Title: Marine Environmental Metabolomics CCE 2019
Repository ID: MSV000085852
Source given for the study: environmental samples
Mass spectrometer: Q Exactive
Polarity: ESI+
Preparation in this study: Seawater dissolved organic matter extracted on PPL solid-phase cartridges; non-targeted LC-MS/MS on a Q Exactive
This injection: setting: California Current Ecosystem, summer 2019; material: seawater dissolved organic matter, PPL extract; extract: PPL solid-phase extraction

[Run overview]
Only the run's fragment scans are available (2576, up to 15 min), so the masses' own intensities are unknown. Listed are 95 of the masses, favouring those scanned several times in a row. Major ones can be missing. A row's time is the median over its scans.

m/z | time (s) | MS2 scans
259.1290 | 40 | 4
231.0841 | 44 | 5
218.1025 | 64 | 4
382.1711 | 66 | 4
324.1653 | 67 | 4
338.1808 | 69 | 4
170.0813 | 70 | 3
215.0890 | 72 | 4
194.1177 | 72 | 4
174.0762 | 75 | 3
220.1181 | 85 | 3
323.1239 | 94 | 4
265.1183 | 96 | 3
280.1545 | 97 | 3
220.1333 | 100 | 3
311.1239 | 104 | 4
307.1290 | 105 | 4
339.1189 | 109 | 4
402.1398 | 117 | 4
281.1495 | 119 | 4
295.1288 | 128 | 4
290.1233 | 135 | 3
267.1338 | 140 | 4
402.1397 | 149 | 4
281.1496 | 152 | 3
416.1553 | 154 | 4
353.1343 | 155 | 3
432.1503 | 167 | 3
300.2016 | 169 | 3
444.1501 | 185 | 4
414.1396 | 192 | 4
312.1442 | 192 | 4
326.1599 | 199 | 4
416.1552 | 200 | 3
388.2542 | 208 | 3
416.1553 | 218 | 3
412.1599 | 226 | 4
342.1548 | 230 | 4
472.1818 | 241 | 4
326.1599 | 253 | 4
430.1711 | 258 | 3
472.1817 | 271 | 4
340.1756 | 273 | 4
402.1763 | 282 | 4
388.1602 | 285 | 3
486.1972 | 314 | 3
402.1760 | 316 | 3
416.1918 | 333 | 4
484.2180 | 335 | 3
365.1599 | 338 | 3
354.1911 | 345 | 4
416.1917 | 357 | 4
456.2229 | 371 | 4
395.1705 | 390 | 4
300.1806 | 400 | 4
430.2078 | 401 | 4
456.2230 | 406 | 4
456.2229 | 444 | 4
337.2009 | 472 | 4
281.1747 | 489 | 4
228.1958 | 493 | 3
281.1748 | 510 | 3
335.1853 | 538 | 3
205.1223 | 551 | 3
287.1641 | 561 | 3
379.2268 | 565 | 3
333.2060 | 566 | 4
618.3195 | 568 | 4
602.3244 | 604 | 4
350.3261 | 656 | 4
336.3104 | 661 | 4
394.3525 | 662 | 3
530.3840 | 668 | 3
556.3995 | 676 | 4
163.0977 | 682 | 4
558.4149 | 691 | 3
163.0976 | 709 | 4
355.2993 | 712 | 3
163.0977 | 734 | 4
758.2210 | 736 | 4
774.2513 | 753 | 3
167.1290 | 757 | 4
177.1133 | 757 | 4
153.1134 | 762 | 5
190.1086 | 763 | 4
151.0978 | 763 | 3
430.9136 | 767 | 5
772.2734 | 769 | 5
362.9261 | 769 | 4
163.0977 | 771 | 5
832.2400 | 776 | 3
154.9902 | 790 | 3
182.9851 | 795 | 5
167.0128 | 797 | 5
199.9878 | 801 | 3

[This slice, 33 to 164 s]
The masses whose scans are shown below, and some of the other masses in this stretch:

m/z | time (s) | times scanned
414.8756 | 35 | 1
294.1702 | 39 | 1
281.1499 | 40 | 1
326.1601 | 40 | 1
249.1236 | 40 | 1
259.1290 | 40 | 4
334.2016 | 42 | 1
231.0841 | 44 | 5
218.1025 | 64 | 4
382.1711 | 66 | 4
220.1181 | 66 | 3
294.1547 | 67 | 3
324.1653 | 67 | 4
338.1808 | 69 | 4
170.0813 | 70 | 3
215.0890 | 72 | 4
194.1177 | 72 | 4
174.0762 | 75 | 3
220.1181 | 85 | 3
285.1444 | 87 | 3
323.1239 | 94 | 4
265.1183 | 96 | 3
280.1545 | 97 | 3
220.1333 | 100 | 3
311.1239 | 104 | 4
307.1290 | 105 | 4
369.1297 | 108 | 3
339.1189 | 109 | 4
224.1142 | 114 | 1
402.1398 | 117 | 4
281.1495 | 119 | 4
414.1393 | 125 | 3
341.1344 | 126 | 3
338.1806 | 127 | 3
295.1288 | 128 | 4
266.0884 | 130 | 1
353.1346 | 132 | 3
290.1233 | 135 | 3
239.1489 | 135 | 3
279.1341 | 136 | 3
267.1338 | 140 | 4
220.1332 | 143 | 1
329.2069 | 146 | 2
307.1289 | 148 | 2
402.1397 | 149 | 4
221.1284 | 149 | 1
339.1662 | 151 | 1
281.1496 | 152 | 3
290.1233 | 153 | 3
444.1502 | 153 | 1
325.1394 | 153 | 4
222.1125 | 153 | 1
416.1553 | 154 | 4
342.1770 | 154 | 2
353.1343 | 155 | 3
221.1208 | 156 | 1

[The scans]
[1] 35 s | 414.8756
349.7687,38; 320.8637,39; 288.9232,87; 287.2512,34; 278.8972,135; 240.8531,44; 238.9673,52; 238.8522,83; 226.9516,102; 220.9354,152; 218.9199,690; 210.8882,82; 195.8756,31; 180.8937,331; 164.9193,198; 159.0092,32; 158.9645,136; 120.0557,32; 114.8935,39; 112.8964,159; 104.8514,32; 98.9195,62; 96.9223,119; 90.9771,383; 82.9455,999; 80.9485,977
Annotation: Reads as inorganic or metal-containing ion. Confidence 0.80.

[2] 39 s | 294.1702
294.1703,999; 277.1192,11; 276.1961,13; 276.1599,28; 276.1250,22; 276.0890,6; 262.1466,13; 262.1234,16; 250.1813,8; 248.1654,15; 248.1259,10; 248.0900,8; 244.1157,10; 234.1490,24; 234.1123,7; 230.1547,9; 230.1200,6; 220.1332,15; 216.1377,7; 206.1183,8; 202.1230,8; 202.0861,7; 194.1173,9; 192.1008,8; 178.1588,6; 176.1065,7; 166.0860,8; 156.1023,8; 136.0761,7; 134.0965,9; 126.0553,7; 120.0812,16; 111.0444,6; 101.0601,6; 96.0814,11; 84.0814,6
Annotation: The ion is C16H24NO4+. Confidence 0.97.
Annotated peaks:
- 84.0814: C5H10N+
- 96.0814: C6H10N+
- 101.0601: C5H9O2+
- 111.0444: C6H7O2+
- 120.0812: C8H10N+
- 126.0553: C6H8NO2+
- 134.0965: C9H12N+
- 136.0761: C8H10NO+
- 156.1023: C8H14NO2+
- 166.0860: C9H12NO2+
- 178.1588: C12H20N+
- 194.1173: C11H16NO2+
- 202.1230: C13H16NO+ (C3H8O3 lost)
- 206.1183: C12H16NO2+ (C4H8O2 lost)
- 220.1332: C13H18NO2+ (C3H6O2 lost)
- 230.1547: C15H20NO+ (CH2O2 + H2O lost)
- 234.1123: C13H16NO3+ (C3H8O lost)
- 234.1490: C14H20NO2+ (C2H4O2 lost)
- 248.1654: C15H22NO2+ (CH2O2 lost)
- 250.1813: C15H24NO2+ (CO2 lost)
- 276.1599: C16H22NO3+ (H2O lost)
- 294.1703: C16H24NO4+ precursor

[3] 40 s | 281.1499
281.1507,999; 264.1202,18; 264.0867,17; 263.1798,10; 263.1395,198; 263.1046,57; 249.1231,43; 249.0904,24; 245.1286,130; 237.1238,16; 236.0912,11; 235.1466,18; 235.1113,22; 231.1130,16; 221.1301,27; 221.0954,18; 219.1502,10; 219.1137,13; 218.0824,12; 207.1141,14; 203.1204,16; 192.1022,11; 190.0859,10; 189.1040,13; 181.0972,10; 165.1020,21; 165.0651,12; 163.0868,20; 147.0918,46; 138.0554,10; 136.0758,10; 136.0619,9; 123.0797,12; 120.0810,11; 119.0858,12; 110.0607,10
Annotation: The ion is C14H21N2O4+. Confidence 0.99.
Annotated peaks:
- 110.0607: C6H8NO+
- 119.0858: C9H11+
- 120.0810: C8H10N+
- 136.0758: C8H10NO+
- 138.0554: C7H8NO2+
- 147.0918: C9H11N2+
- 163.0868: C9H11N2O+
- 165.1020: C9H13N2O+
- 181.0972: C9H13N2O2+
- 190.0859: C11H12NO2+ (C3H9NO2 lost)
- 192.1022: C11H14NO2+ (C3H7NO2 lost)
- 207.1141: C11H15N2O2+ (C3H6O2 lost)
- 218.0824: C12H12NO3+
- 219.1137: C12H15N2O2+ (C2H6O2 lost)
- 219.1502: C13H19N2O+ (CH2O3 lost)
- 221.1301: C12H17N2O2+ (C2H4O2 lost)
- 231.1130: C13H15N2O2+
- 237.1238: C12H17N2O3+ (C2H4O lost)
- 245.1286: C14H17N2O2+ (2 H2O lost)
- 263.1395: C14H19N2O3+ (H2O lost)
- 281.1507: C14H21N2O4+ precursor

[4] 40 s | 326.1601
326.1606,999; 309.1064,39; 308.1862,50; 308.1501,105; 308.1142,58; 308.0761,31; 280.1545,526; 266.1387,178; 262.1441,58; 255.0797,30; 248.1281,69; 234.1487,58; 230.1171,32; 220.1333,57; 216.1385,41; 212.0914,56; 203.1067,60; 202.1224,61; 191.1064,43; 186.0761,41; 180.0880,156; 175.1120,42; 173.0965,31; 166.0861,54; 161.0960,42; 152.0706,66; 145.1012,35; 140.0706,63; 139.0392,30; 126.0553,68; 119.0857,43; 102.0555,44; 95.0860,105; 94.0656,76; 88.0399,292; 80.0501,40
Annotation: Likely formula C16H23NO6 ([M+H]+, ion C16H24NO6+). Confidence 0.94. Likely class: Carboxylic acids and derivatives.
Annotated peaks:
- 80.0501: C5H6N+
- 88.0399: C3H6NO2+
- 94.0656: C6H8N+
- 95.0860: C7H11+
- 102.0555: C4H8NO2+
- 119.0857: C9H11+
- 126.0553: C6H8NO2+
- 139.0392: C7H7O3+
- 140.0706: C7H10NO2+
- 152.0706: C8H10NO2+
- 161.0960: C11H13O+
- 166.0861: C9H12NO2+
- 173.0965: C12H13O+
- 175.1120: C12H15O+
- 180.0880: C6H14NO5+
- 186.0761: C8H12NO4+
- 191.1064: C12H15O2+
- 202.1224: C13H16NO+
- 203.1067: C13H15O2+
- 216.1385: C14H18NO+
- 220.1333: C13H18NO2+
- 234.1487: C14H20NO2+ (C2H4O4 lost)
- 248.1281: C14H18NO3+ (C2H6O3 lost)
- 262.1441: C15H20NO3+ (CH2O2 + H2O lost)
- 266.1387: C14H20NO4+ (C2H4O2 lost)
- 280.1545: C15H22NO4+ (CH2O2 lost)
- 308.1501: C16H22NO5+ (H2O lost)
- 326.1606: C16H24NO6+ precursor

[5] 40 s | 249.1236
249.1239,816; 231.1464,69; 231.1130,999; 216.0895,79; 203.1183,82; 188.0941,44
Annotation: The ion is C13H17N2O3+. Confidence 1.00.
Annotated peaks:
- 203.1183: C12H15N2O+ (CH2O2 lost)
- 231.1130: C13H15N2O2+ (H2O lost)
- 249.1239: C13H17N2O3+ precursor

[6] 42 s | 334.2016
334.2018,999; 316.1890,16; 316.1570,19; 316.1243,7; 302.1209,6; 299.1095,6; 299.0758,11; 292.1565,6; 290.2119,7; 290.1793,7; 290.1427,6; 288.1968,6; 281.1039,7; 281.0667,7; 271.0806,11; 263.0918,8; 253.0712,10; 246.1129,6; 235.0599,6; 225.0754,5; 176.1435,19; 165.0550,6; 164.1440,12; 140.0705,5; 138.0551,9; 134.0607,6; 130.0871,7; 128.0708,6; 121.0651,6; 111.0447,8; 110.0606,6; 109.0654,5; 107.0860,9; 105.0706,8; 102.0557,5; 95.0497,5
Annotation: The ion is C19H28NO4+. Confidence 0.91.
Annotated peaks:
- 95.0497: C6H7O+
- 102.0557: C4H8NO2+
- 105.0706: C8H9+
- 107.0860: C8H11+
- 109.0654: C7H9O+
- 110.0606: C6H8NO+
- 111.0447: C6H7O2+
- 121.0651: C8H9O+
- 128.0708: C6H10NO2+
- 130.0871: C6H12NO2+
- 134.0607: C8H8NO+
- 138.0551: C7H8NO2+
- 140.0705: C7H10NO2+
- 164.1440: C11H18N+
- 165.0550: C9H9O3+
- 176.1435: C12H18N+
- 246.1129: C14H16NO3+ (C5H12O lost)
- 288.1968: C18H26NO2+ (CH2O2 lost)
- 290.2119: C18H28NO2+ (CO2 lost)
- 334.2018: C19H28NO4+ precursor
Structure candidates for C19H27NO4 [M+H]+, most likely first:
- Methiosetin, CC(O)C1C(=O)C(=C(O)C2C(C)C=CC3CCCCC32)C(=O)N1C 0.13
- Drotebanol, COc1ccc2c(c1OC)C13CCN(C)C(C2)C1(O)CCC(O)C3 0.05
- something else 0.82

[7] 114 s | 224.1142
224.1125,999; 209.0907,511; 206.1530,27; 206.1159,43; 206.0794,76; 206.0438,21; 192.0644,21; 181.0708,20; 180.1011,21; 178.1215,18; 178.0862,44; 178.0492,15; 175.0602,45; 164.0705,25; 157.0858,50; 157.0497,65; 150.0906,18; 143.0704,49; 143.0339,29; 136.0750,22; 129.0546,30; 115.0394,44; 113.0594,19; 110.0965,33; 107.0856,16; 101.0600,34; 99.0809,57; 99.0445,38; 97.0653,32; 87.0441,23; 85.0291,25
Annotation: Low-mass fragments fit 101.0600 C5H9O2+.

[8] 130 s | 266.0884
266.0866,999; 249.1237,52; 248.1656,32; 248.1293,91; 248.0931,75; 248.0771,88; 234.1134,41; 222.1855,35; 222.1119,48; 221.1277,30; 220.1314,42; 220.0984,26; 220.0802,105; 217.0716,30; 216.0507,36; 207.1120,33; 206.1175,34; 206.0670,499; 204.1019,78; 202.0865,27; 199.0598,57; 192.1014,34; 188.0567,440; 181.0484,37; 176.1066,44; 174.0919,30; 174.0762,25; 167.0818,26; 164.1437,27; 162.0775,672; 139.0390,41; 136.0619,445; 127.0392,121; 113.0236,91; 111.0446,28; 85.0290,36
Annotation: Neutral losses: C2H4O2 to 206.0670. Low-mass fragments fit 136.0619 C5H6N5+, 127.0392 C6H7O3+, 113.0236 C5H5O3+, 85.0290 C4H5O2+. Commonly read as 136.0619 (protonated adenine), though other structures fit.

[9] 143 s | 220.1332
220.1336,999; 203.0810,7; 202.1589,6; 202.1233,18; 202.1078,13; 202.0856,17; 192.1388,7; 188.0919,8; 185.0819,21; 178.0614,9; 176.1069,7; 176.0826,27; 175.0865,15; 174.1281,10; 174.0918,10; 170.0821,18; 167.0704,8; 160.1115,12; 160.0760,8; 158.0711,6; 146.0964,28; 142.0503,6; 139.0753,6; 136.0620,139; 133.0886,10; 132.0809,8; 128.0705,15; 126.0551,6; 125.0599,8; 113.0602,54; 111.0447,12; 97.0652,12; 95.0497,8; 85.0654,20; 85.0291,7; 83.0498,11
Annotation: Likely formula C13H17NO2 ([M+H]+, ion C13H18NO2+).

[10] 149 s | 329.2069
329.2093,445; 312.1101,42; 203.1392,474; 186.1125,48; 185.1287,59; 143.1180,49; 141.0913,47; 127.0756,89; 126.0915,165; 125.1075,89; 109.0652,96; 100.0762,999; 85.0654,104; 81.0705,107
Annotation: Ion formula probably C16H29N2O5+. Confidence 0.79.
Annotated peaks:
- 81.0705: C6H9+
- 85.0654: C5H9O+
- 100.0762: C5H10NO+
- 109.0652: C7H9O+
- 125.1075: C7H13N2+
- 126.0915: C7H12NO+
- 127.0756: C7H11O2+
- 141.0913: C8H13O2+
- 143.1180: C7H15N2O+
- 185.1287: C9H17N2O2+
- 186.1125: C9H16NO3+
- 203.1392: C9H19N2O3+
- 329.2093: C16H29N2O5+ precursor

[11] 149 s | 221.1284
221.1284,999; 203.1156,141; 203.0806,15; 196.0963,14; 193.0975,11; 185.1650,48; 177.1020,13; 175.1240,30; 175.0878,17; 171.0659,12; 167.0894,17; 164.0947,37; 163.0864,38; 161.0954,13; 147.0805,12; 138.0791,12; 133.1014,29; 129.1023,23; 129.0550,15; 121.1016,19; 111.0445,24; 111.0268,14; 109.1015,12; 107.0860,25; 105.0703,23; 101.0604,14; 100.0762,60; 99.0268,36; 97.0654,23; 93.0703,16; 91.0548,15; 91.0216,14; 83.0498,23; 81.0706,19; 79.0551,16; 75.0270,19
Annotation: The ion is C12H17N2O2+. Confidence 0.99.
Annotated peaks:
- 79.0551: C6H7+
- 81.0706: C6H9+
- 83.0498: C5H7O+
- 91.0548: C7H7+
- 93.0703: C7H9+
- 97.0654: C6H9O+
- 100.0762: C5H10NO+
- 101.0604: C5H9O2+
- 105.0703: C8H9+
- 107.0860: C8H11+
- 109.1015: C8H13+
- 111.0445: C6H7O2+
- 121.1016: C9H13+
- 129.1023: C6H13N2O+ (C6H4O lost)
- 147.0805: C10H11O+ (C2H6N2O lost)
- 163.0864: C9H11N2O+ (C3H6O lost)
- 164.0947: C9H12N2O+•
- 175.0878: C10H11N2O+ (C2H6O lost)
- 175.1240: C11H15N2+ (CH2O2 lost)
- 177.1020: C10H13N2O+ (C2H4O lost)
- 193.0975: C10H13N2O2+ (C2H4 lost)
- 221.1284: C12H17N2O2+ precursor

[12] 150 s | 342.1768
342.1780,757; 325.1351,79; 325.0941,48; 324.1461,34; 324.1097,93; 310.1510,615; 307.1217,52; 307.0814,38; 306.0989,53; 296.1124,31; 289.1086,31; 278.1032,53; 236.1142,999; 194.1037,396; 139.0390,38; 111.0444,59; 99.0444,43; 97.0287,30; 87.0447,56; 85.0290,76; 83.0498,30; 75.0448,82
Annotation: Ion formula probably C13H28NO9+. A better scan would help confirm this. Confidence 0.71.
Annotated peaks:
- 75.0448: C3H7O2+
- 85.0290: C4H5O2+
- 87.0447: C4H7O2+
- 99.0444: C5H7O2+
- 111.0444: C6H7O2+
- 194.1037: C7H16NO5+
- 236.1142: C9H18NO6+
- 310.1510: C12H24NO8+ (CH4O lost)
- 342.1780: C13H28NO9+ precursor

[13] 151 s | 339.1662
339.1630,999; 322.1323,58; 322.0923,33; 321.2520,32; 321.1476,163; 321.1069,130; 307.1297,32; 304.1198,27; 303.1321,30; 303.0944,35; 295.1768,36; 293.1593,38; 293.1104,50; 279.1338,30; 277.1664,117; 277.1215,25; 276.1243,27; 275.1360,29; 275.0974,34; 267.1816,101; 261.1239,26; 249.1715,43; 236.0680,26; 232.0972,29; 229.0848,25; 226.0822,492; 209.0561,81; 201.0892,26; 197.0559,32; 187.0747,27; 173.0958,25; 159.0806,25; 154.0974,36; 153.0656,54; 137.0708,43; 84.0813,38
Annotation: Low-mass fragments fit 154.0974 C7H12N3O+, 84.0813 C5H10N+.

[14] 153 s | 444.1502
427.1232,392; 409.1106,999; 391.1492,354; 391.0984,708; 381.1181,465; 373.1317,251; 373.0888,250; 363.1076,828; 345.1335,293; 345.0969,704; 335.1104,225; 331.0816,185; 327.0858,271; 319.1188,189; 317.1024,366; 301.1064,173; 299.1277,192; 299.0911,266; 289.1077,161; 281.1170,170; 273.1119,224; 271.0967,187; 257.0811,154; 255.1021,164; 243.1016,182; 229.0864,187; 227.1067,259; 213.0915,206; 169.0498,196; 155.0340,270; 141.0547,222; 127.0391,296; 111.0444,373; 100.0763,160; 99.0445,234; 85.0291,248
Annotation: The ion is C19H26NO11+. Confidence 1.00.
Annotated peaks:
- 85.0291: C4H5O2+
- 99.0445: C5H7O2+
- 111.0444: C6H7O2+
- 127.0391: C6H7O3+
- 141.0547: C7H9O3+
- 155.0340: C7H7O4+
- 169.0498: C8H9O4+
- 213.0915: C14H13O2+
- 227.1067: C15H15O2+
- 229.0864: C14H13O3+
- 243.1016: C15H15O3+
- 255.1021: C16H15O3+
- 271.0967: C16H15O4+
- 289.1077: C16H17O5+
- 299.1277: C18H19O4+
- 317.1024: C17H17O6+
- 319.1188: C17H19O6+
- 331.0816: C17H15O7+
- 345.0969: C18H17O7+
- 363.1076: C18H19O8+
- 381.1181: C18H21O9+ (CH5NO2 lost)
- 391.1492: C16H25NO10+•

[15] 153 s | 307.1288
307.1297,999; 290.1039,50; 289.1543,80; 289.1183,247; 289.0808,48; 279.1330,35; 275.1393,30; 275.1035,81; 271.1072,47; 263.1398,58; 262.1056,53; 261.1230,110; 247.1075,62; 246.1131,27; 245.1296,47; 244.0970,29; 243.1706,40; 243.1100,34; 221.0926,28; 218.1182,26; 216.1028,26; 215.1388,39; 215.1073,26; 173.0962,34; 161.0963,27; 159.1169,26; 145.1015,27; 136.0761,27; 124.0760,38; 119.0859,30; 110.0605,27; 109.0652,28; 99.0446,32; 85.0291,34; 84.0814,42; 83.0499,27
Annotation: Ion formula probably C15H19N2O5+. Confidence 0.85.
Annotated peaks:
- 83.0499: C5H7O+
- 84.0814: C5H10N+
- 85.0291: C4H5O2+
- 99.0446: C5H7O2+
- 109.0652: C7H9O+
- 110.0605: C6H8NO+
- 119.0859: C9H11+
- 124.0760: C7H10NO+
- 136.0761: C8H10NO+
- 159.1169: C12H15+
- 161.0963: C11H13O+
- 173.0962: C12H13O+
- 215.1073: C14H15O2+ (CH4N2O3 lost)
- 216.1028: C13H14NO2+ (C2H5NO3 lost)
- 218.1182: C13H16NO2+ (C2H3NO3 lost)
- 221.0926: C11H13N2O3+ (C4H6O2 lost)
- 243.1100: C11H17NO5+•
- 244.0970: C14H14NO3+ (CH5NO2 lost)
- 245.1296: C14H17N2O2+ (CH2O3 lost)
- 246.1131: C14H16NO3+ (CH3NO2 lost)
- 263.1398: C14H19N2O3+ (CO2 lost)
- 275.1035: C14H15N2O4+ (CH4O lost)
- 289.1183: C15H17N2O4+ (H2O lost)
- 290.1039: C15H16NO5+ (NH3 lost)
- 307.1297: C15H19N2O5+ precursor

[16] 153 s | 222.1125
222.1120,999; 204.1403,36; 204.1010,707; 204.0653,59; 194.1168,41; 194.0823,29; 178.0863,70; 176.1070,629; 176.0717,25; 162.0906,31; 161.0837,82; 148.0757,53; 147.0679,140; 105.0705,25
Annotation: Likely formula C12H15NO3 ([M+H]+, ion C12H16NO3+). Confidence 0.91.
Annotated peaks:
- 147.0679: C9H9NO+•
- 148.0757: C9H10NO+ (C3H6O2 lost)
- 161.0837: C10H11NO+•
- 176.1070: C11H14NO+ (CH2O2 lost)
- 178.0863: C10H12NO2+ (C2H4O lost)
- 194.0823: C10H12NO3+ (C2H4 lost)
- 222.1120: C12H16NO3+ precursor

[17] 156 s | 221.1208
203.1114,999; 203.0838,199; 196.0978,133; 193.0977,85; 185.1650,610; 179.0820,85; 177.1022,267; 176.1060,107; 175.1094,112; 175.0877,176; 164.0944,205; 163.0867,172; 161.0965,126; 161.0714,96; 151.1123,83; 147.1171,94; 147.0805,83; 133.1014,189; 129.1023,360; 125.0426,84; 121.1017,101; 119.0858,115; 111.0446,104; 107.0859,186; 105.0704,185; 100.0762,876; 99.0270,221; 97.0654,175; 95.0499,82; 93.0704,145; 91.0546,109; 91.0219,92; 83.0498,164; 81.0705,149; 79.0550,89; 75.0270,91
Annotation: Neutral losses: H2O to 203.1114.

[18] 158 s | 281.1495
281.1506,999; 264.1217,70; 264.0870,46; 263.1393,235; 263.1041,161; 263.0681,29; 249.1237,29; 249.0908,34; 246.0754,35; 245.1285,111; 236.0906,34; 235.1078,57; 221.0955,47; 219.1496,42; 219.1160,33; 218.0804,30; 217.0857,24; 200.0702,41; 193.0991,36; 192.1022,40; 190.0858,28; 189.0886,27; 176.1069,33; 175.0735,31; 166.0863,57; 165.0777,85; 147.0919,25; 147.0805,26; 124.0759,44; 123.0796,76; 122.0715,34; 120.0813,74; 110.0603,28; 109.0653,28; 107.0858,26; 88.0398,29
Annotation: The ion is C14H21N2O4+. A better scan would help confirm this. Confidence 0.93.
Annotated peaks:
- 88.0398: C3H6NO2+
- 107.0858: C8H11+
- 109.0653: C7H9O+
- 110.0603: C6H8NO+
- 120.0813: C8H10N+
- 124.0759: C7H10NO+
- 147.0805: C10H11O+
- 147.0919: C9H11N2+
- 166.0863: C9H12NO2+
- 176.1069: C11H14NO+
- 192.1022: C11H14NO2+ (C3H7NO2 lost)
- 217.0857: C13H13O3+
- 219.1496: C13H19N2O+ (CH2O3 lost)
- 235.1078: C12H15N2O3+ (C2H6O lost)
- 245.1285: C14H17N2O2+ (2 H2O lost)
- 249.1237: C13H17N2O3+ (CH4O lost)
- 263.1393: C14H19N2O3+ (H2O lost)
- 281.1506: C14H21N2O4+ precursor

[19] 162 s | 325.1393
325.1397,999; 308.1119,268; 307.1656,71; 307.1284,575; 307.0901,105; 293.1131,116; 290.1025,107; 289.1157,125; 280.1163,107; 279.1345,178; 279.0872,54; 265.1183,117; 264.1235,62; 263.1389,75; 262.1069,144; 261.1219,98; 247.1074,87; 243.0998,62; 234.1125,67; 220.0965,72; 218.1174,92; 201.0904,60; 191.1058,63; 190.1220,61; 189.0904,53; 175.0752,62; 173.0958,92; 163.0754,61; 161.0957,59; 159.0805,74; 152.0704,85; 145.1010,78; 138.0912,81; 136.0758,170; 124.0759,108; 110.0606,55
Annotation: The ion is C15H21N2O6+.

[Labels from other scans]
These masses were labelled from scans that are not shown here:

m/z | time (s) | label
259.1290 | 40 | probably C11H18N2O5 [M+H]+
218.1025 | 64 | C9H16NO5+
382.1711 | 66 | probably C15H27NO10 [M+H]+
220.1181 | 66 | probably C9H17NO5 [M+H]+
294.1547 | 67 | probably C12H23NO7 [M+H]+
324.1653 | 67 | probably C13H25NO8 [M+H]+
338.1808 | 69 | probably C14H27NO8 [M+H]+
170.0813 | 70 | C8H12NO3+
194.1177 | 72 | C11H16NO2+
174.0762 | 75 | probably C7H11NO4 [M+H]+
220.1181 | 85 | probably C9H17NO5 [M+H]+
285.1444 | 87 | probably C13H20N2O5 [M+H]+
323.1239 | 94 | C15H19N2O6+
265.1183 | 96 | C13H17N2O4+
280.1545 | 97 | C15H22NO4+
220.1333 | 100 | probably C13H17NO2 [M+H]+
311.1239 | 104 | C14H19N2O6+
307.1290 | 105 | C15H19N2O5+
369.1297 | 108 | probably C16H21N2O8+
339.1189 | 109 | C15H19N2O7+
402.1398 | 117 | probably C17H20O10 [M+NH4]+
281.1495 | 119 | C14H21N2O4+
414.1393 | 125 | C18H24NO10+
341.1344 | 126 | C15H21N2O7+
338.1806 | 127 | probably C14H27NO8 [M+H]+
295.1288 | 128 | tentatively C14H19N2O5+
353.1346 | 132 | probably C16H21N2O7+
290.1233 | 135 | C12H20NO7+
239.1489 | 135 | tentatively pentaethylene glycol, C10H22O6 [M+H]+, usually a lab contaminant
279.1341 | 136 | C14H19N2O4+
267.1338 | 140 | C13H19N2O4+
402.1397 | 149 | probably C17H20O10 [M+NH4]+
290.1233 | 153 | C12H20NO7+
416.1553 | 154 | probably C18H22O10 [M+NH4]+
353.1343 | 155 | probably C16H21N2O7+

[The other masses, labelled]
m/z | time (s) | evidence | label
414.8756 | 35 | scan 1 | probably an inorganic or metal-containing ion
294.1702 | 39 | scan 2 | C16H24NO4+
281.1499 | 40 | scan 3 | C14H21N2O4+
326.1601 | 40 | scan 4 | probably C16H23NO6 [M+H]+
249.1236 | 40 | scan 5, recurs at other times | C13H17N2O3+ (perhaps background, or a peak's tail)
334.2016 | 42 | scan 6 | C19H28NO4+
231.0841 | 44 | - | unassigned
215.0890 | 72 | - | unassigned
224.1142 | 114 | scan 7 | unassigned
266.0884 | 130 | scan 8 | unassigned
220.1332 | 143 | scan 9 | probably C13H17NO2 [M+H]+
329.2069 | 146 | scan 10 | tentatively C16H29N2O5+
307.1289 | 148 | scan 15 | tentatively C15H19N2O5+
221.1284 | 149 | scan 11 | C12H17N2O2+
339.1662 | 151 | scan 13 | unassigned
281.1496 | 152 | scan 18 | probably C14H21N2O4+
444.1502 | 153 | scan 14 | C19H26NO11+
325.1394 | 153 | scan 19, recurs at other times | probably C15H21N2O6+ (perhaps background, or a peak's tail)
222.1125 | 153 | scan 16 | probably C12H15NO3 [M+H]+
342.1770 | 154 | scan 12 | tentatively C13H28NO9+
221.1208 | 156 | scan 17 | unassigned